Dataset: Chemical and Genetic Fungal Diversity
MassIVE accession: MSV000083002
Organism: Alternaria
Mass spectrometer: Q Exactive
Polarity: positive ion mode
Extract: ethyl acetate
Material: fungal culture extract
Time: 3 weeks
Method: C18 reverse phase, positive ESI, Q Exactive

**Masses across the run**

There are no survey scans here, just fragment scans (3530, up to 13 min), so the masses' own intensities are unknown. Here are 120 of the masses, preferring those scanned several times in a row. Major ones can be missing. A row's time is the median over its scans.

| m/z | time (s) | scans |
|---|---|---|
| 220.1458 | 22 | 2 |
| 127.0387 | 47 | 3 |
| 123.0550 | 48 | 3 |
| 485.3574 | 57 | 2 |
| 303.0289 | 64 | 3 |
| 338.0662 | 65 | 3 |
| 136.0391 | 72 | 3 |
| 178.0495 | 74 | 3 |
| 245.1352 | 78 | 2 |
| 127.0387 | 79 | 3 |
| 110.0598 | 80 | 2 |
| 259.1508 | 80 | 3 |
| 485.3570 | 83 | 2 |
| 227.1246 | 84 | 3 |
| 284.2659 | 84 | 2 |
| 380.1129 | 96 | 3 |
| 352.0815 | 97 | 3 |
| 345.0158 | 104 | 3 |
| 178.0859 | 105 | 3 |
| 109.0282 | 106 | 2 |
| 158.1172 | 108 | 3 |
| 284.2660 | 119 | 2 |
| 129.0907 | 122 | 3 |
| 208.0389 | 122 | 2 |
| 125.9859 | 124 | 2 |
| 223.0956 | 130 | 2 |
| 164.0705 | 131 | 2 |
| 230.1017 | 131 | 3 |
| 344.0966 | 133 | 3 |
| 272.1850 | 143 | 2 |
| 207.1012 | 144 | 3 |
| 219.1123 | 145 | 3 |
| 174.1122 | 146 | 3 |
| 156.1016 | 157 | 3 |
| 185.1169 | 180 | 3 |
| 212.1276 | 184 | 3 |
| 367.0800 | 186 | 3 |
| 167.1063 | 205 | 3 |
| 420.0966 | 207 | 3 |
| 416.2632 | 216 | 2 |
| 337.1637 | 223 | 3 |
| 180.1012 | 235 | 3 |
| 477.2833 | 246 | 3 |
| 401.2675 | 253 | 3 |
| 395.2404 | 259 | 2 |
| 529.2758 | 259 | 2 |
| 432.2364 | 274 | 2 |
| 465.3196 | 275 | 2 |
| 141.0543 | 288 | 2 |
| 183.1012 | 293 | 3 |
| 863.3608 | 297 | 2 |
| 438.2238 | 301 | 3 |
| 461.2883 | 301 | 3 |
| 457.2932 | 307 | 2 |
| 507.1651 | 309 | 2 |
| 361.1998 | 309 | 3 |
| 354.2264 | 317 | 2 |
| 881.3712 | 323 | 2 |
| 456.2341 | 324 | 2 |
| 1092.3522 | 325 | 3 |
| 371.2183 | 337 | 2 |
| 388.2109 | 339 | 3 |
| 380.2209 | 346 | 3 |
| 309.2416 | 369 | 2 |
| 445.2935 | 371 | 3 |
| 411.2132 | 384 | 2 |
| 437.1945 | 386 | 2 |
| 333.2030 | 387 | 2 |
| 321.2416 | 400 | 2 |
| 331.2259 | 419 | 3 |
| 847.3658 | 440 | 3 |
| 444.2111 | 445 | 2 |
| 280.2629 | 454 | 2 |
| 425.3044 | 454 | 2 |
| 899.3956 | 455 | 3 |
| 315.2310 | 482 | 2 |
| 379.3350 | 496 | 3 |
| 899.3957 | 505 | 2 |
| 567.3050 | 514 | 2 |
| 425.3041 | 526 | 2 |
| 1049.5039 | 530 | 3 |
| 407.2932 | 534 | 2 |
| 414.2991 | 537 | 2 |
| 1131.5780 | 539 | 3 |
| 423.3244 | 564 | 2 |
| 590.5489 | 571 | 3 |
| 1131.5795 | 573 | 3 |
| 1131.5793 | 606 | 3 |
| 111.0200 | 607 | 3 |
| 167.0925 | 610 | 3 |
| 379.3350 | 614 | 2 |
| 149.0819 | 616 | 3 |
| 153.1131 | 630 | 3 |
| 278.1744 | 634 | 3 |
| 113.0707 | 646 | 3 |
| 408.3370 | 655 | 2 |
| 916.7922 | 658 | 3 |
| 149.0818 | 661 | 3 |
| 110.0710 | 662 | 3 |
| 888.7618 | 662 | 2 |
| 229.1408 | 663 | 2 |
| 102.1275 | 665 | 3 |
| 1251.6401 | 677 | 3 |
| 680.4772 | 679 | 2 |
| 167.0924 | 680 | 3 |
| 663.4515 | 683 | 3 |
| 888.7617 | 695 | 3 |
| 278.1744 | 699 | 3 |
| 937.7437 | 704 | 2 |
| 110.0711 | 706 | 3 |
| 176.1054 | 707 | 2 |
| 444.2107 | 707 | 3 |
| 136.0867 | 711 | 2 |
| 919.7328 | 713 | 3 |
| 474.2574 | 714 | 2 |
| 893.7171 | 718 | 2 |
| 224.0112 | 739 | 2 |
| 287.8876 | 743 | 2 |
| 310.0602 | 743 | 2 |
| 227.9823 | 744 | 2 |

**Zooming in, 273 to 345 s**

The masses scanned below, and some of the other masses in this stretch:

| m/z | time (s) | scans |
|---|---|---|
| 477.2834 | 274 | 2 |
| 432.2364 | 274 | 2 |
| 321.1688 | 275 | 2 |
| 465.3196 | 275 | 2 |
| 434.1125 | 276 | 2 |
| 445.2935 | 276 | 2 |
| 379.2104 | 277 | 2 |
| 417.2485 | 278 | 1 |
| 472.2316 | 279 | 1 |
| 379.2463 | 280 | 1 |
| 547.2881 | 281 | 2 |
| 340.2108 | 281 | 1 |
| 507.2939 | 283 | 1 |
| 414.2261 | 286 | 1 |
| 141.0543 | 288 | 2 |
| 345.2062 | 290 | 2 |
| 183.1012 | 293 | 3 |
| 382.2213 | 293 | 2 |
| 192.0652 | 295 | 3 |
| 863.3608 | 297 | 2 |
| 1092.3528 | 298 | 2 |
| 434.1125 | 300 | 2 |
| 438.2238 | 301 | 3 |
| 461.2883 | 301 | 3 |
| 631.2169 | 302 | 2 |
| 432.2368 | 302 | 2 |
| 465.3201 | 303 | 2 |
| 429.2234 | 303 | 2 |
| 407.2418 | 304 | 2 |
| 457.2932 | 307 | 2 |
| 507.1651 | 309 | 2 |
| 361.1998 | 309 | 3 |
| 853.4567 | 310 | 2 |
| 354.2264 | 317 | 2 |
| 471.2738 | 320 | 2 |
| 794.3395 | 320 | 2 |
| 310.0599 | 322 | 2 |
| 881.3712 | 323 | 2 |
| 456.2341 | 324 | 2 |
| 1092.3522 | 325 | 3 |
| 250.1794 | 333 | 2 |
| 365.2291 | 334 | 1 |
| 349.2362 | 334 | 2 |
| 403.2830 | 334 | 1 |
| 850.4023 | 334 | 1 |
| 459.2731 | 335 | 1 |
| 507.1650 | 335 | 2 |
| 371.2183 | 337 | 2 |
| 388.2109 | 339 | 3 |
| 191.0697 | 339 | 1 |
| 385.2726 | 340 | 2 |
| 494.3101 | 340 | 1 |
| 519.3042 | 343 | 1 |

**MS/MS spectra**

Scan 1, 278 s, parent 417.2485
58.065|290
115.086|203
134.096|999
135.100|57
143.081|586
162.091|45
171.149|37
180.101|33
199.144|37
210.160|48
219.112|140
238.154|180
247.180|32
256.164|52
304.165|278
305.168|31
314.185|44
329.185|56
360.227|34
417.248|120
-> Likely formula C22H32N4O4 ([M+H]+, ion C22H33N4O4+). Confidence 1.00. Likely class: Carboxylic acids and derivatives.
Structure candidates for C22H32N4O4 [M+H]+, most likely first: CC(C)CC1N=C(O)C(C)N(C)C(=O)CN=C(O)C(Cc2ccccc2)N(C)C1=O (14%); CC(C)CC1NC(=O)C(Cc2ccccc2)N(C)C(=O)CNC(=O)C(C)N(C)C1=O (in silico) (3%); none of these (83%)

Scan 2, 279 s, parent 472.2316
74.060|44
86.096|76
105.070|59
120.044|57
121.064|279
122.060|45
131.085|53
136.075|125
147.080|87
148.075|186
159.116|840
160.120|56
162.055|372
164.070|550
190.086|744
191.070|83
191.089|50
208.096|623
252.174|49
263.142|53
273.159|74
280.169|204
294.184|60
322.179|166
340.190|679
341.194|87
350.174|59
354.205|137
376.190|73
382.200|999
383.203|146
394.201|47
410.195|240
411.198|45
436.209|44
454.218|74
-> The ion is C26H34NO7+. Confidence 0.93.

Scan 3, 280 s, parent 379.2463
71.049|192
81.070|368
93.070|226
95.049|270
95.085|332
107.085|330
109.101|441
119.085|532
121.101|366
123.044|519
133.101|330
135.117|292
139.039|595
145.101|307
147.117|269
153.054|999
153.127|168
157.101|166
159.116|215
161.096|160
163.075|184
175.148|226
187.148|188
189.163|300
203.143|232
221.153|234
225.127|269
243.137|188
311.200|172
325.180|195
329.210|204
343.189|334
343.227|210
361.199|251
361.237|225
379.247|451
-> The ion is C22H35O5+. Confidence 1.00.

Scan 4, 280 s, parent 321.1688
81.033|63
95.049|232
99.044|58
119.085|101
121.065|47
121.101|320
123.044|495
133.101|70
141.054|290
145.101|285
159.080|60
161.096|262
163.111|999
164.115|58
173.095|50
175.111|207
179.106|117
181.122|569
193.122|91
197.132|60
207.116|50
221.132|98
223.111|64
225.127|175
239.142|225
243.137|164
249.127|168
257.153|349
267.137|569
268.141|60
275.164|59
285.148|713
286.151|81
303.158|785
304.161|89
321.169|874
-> Likely formula C18H24O5 ([M+H]+, ion C18H25O5+). Confidence 0.97.
Structure candidates for C18H24O5 [M+H]+, most likely first: CC12CCC3C(CCC4(O)C(O)C(=O)C=CC34O)C1CCC2=O (4%); Tricycloalternarene L, CC(CCC(=O)O)C1=CCC2(C)OC3=C(CC12)C(=O)CCC3O (3%); Tricycloalternarene a, CC(CCC(=O)O)C1=CCC2(C)OC3=C(CC12)C(=O)C(O)CC3 (3%); none of these (90%)

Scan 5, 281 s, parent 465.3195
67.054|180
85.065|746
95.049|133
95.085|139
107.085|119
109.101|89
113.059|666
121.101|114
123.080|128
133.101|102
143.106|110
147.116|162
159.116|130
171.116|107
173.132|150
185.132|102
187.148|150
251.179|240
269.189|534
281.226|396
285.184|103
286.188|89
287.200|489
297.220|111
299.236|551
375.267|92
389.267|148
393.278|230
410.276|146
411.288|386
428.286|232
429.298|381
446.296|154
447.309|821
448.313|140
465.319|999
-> The ion is C27H45O6+. Confidence 1.00. Likely class: Steroids and steroid derivatives.

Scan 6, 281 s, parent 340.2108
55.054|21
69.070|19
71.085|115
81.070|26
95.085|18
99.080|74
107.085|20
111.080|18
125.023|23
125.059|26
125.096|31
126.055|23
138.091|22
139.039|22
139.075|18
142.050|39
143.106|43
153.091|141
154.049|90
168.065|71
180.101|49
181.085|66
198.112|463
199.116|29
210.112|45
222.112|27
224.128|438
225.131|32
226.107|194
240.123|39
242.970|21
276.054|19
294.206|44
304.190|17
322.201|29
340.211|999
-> Likely formula C18H29NO5 ([M+H]+, ion C18H30NO5+). Confidence 0.87.

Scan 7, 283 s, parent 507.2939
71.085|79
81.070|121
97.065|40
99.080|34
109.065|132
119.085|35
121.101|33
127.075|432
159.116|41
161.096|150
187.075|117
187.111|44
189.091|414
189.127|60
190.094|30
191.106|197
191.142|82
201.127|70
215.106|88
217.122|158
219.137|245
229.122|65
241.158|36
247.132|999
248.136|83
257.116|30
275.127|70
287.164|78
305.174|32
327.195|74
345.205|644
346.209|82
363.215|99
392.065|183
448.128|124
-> The ion is C28H43O8+. Confidence 0.94.

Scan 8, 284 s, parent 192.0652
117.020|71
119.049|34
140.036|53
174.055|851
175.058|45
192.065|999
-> The ion is C10H10NO3+. Confidence 1.00.

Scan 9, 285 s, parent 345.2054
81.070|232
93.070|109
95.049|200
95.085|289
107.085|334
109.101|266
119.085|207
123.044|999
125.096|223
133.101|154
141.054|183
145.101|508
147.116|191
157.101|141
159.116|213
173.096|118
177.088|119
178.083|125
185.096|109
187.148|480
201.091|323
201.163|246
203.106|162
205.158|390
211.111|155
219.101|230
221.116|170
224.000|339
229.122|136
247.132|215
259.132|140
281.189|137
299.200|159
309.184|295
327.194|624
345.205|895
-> The ion is C21H29O4+. Confidence 1.00.

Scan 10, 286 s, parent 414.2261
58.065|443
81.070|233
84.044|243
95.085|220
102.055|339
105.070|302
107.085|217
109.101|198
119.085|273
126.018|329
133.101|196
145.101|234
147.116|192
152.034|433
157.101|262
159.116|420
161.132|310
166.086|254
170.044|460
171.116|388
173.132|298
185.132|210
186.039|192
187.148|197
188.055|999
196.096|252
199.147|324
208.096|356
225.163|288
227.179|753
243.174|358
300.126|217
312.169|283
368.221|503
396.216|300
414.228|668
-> Likely formula C24H31NO5 ([M+H]+, ion C24H32NO5+). Confidence 0.78.

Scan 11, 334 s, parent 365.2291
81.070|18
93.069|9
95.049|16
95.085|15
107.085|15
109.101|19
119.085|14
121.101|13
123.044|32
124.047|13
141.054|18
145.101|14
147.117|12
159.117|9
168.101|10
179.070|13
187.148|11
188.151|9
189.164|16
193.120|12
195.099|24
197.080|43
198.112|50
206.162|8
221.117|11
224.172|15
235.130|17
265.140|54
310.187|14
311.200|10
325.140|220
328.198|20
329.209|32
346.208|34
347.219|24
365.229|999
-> Losses from the precursor: H2O to 347.219, 2 H2O to 329.209. The ion is C19H34NaO5+. A better scan would help confirm this.

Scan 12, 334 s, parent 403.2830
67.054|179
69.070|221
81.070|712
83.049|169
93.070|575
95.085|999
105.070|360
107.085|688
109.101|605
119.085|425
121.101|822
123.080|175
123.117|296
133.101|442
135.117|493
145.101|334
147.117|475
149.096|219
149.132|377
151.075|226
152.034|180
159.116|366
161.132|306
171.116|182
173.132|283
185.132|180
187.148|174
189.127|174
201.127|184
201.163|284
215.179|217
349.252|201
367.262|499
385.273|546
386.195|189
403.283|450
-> Losses from the precursor: H2O to 385.273, 2 H2O to 367.262, 3 H2O to 349.252. [M+H]+ of C25H38O4; best candidate, uncertain: terpestacin, CC1=CCC2(C)C(=O)C(O)=C(C(C)CO)C2CC=C(C)C(O)CCC(C)=CCC1. Confidence 0.51.
Structure candidates for C25H38O4 [M+H]+, most likely first: terpestacin, CC1=CCC2(C)C(=O)C(O)=C(C(C)CO)C2CC=C(C)C(O)CCC(C)=CCC1 (51%); none of these (49%)

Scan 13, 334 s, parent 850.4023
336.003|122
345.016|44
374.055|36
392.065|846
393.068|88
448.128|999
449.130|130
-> Ion formula probably C46H60NO14+. This ion alone may not settle the call.

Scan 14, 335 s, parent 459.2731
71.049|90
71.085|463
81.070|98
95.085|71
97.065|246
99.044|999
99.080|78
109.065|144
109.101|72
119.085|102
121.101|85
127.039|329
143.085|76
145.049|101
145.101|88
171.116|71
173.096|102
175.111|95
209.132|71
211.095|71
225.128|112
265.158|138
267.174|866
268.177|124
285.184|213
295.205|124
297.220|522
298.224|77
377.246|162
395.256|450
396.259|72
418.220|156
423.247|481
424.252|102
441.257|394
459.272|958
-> Losses from the precursor: C6H10O5 to 297.220. Ion formula probably C27H39O6+. Confidence 0.81.

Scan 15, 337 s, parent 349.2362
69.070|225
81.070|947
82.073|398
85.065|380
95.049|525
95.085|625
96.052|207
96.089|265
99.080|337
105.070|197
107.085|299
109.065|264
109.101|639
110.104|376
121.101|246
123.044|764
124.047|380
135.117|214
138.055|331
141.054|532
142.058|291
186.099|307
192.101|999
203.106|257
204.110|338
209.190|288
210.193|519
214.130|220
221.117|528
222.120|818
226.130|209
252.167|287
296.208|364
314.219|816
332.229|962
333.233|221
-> Likely formula C21H32O4 ([M+H]+, ion C21H33O4+). Some main peaks are unassigned, so the spectrum may be mixed.

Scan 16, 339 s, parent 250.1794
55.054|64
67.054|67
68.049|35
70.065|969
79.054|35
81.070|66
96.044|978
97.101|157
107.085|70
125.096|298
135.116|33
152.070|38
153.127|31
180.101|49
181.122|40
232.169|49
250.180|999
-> [M+H]+ of C15H23NO2; best candidate, uncertain: 1-(2,3-dihydro-1H-pyrrol-1-yl)-2-methyldec-8-ene-1,3-dione, CC=CCCCCC(=O)C(C)C(=O)N1C=CCC1. Confidence 0.51. Likely class: Organooxygen compounds.
Structure candidates for C15H23NO2 [M+H]+, most likely first: 1-(2,3-dihydro-1H-pyrrol-1-yl)-2-methyldec-8-ene-1,3-dione, CC=CCCCCC(=O)C(C)C(=O)N1C=CCC1 (51%); none of these (49%)

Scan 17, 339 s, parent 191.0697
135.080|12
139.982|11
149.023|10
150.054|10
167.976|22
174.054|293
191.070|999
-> Ion formula probably C11H11O3+. A better scan would help confirm this.

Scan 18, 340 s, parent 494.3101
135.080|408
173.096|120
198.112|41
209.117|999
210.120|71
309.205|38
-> [M+NH4]+ of C27H40O7, probably CCCCOCCOCC(O)COc1ccc(C(C)(C)c2ccc(OCC(O)CO)cc2)cc1. Confidence 0.78. Likely class: Benzene and substituted derivatives.
Structure candidates for C27H40O7 [M+NH4]+, most likely first: CCCCOCCOCC(O)COc1ccc(C(C)(C)c2ccc(OCC(O)CO)cc2)cc1 (78%); none of these (22%)

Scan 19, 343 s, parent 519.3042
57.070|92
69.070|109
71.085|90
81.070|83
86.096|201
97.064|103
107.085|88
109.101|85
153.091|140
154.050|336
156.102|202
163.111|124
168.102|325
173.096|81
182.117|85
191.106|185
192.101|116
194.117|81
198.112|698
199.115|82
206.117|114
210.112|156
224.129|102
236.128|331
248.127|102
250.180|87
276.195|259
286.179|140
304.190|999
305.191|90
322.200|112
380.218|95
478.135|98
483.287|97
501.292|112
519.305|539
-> By mass alone: 168.102 C9H14NO2+, 163.111 C11H15O+, 156.102 C8H14NO2+, 154.050 C7H8NO3+, 86.096 C5H12N+. Commonly read as 86.096 (leucine or isoleucine immonium), though other structures fit. Candidate ion formulas, none certain: C28H43N2O7+ 0.64. The first would be C28H42N2O7 as [M+H]+. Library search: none.

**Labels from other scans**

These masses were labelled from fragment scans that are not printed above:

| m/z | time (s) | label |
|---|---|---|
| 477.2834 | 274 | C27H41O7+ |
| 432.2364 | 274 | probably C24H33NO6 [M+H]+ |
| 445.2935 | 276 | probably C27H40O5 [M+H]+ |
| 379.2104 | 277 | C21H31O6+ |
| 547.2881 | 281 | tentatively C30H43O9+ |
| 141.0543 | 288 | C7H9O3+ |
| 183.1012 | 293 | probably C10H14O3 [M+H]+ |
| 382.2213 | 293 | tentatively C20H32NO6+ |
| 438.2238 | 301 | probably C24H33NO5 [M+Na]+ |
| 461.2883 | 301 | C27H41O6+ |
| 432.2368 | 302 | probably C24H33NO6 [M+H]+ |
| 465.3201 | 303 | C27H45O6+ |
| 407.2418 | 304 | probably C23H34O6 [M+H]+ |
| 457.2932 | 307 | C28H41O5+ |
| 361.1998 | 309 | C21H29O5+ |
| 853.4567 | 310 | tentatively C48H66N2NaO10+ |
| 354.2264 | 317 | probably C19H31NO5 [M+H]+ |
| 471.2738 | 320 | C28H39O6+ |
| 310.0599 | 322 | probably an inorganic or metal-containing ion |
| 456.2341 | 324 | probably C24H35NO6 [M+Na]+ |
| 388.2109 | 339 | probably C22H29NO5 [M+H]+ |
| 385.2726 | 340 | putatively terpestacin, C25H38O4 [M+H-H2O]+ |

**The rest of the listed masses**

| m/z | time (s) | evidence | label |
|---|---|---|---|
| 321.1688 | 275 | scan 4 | probably C18H24O5 [M+H]+ |
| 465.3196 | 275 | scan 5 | C27H45O6+ |
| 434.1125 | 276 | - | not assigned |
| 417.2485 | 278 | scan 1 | probably C22H32N4O4 [M+H]+ |
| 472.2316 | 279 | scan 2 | C26H34NO7+ |
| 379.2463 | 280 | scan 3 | C22H35O5+ |
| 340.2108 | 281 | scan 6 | probably C18H29NO5 [M+H]+ |
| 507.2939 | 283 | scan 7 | C28H43O8+ |
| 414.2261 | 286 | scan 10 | probably C24H31NO5 [M+H]+ |
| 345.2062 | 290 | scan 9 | C21H29O4+ |
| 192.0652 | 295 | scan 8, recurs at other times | C10H10NO3+ (perhaps background, or a peak's tail) |
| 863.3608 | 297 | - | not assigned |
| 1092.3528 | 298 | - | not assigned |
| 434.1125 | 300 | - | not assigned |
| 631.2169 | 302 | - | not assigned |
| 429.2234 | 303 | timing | probably [M+Na]+ of the molecule that gives 407.2418 (C23H34O6) |
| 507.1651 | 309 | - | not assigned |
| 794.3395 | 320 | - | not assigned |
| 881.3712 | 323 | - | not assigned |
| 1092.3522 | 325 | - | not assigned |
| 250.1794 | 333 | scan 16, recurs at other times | tentatively 1-(2,3-dihydro-1H-pyrrol-1-yl)-2-methyldec-8-ene-1,3-dione, C15H23NO2 [M+H]+ (perhaps background, or a peak's tail) |
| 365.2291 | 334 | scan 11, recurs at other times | probably C19H34NaO5+ (perhaps background, or a peak's tail) |
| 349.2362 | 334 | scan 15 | probably C21H32O4 [M+H]+ (the spectrum may be mixed) |
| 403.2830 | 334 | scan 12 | tentatively terpestacin, C25H38O4 [M+H]+ |
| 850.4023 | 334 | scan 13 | tentatively C46H60NO14+ |
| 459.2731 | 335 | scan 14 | tentatively C27H39O6+ |
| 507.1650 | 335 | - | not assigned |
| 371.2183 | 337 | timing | probably [M+Na]+ of the molecule that gives 349.2362 (C21H32O4) |
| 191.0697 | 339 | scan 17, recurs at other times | tentatively C11H11O3+ (perhaps background, or a peak's tail) |
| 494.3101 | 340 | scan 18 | likely CCCCOCCOCC(O)COc1ccc(C(C)(C)c2ccc(OCC(O)CO)cc2)cc1, C27H40O7 [M+NH4]+, usually a lab contaminant |
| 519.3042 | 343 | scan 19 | not assigned |

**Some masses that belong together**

- At 304 s, 2 masses probably come from one molecule, C23H34O6: 407.2418 [M+H]+ and 429.2234 [M+Na]+.
- At 334 s, 2 masses probably come from one molecule, C21H32O4: 349.2362 [M+H]+ and 371.2183 [M+Na]+.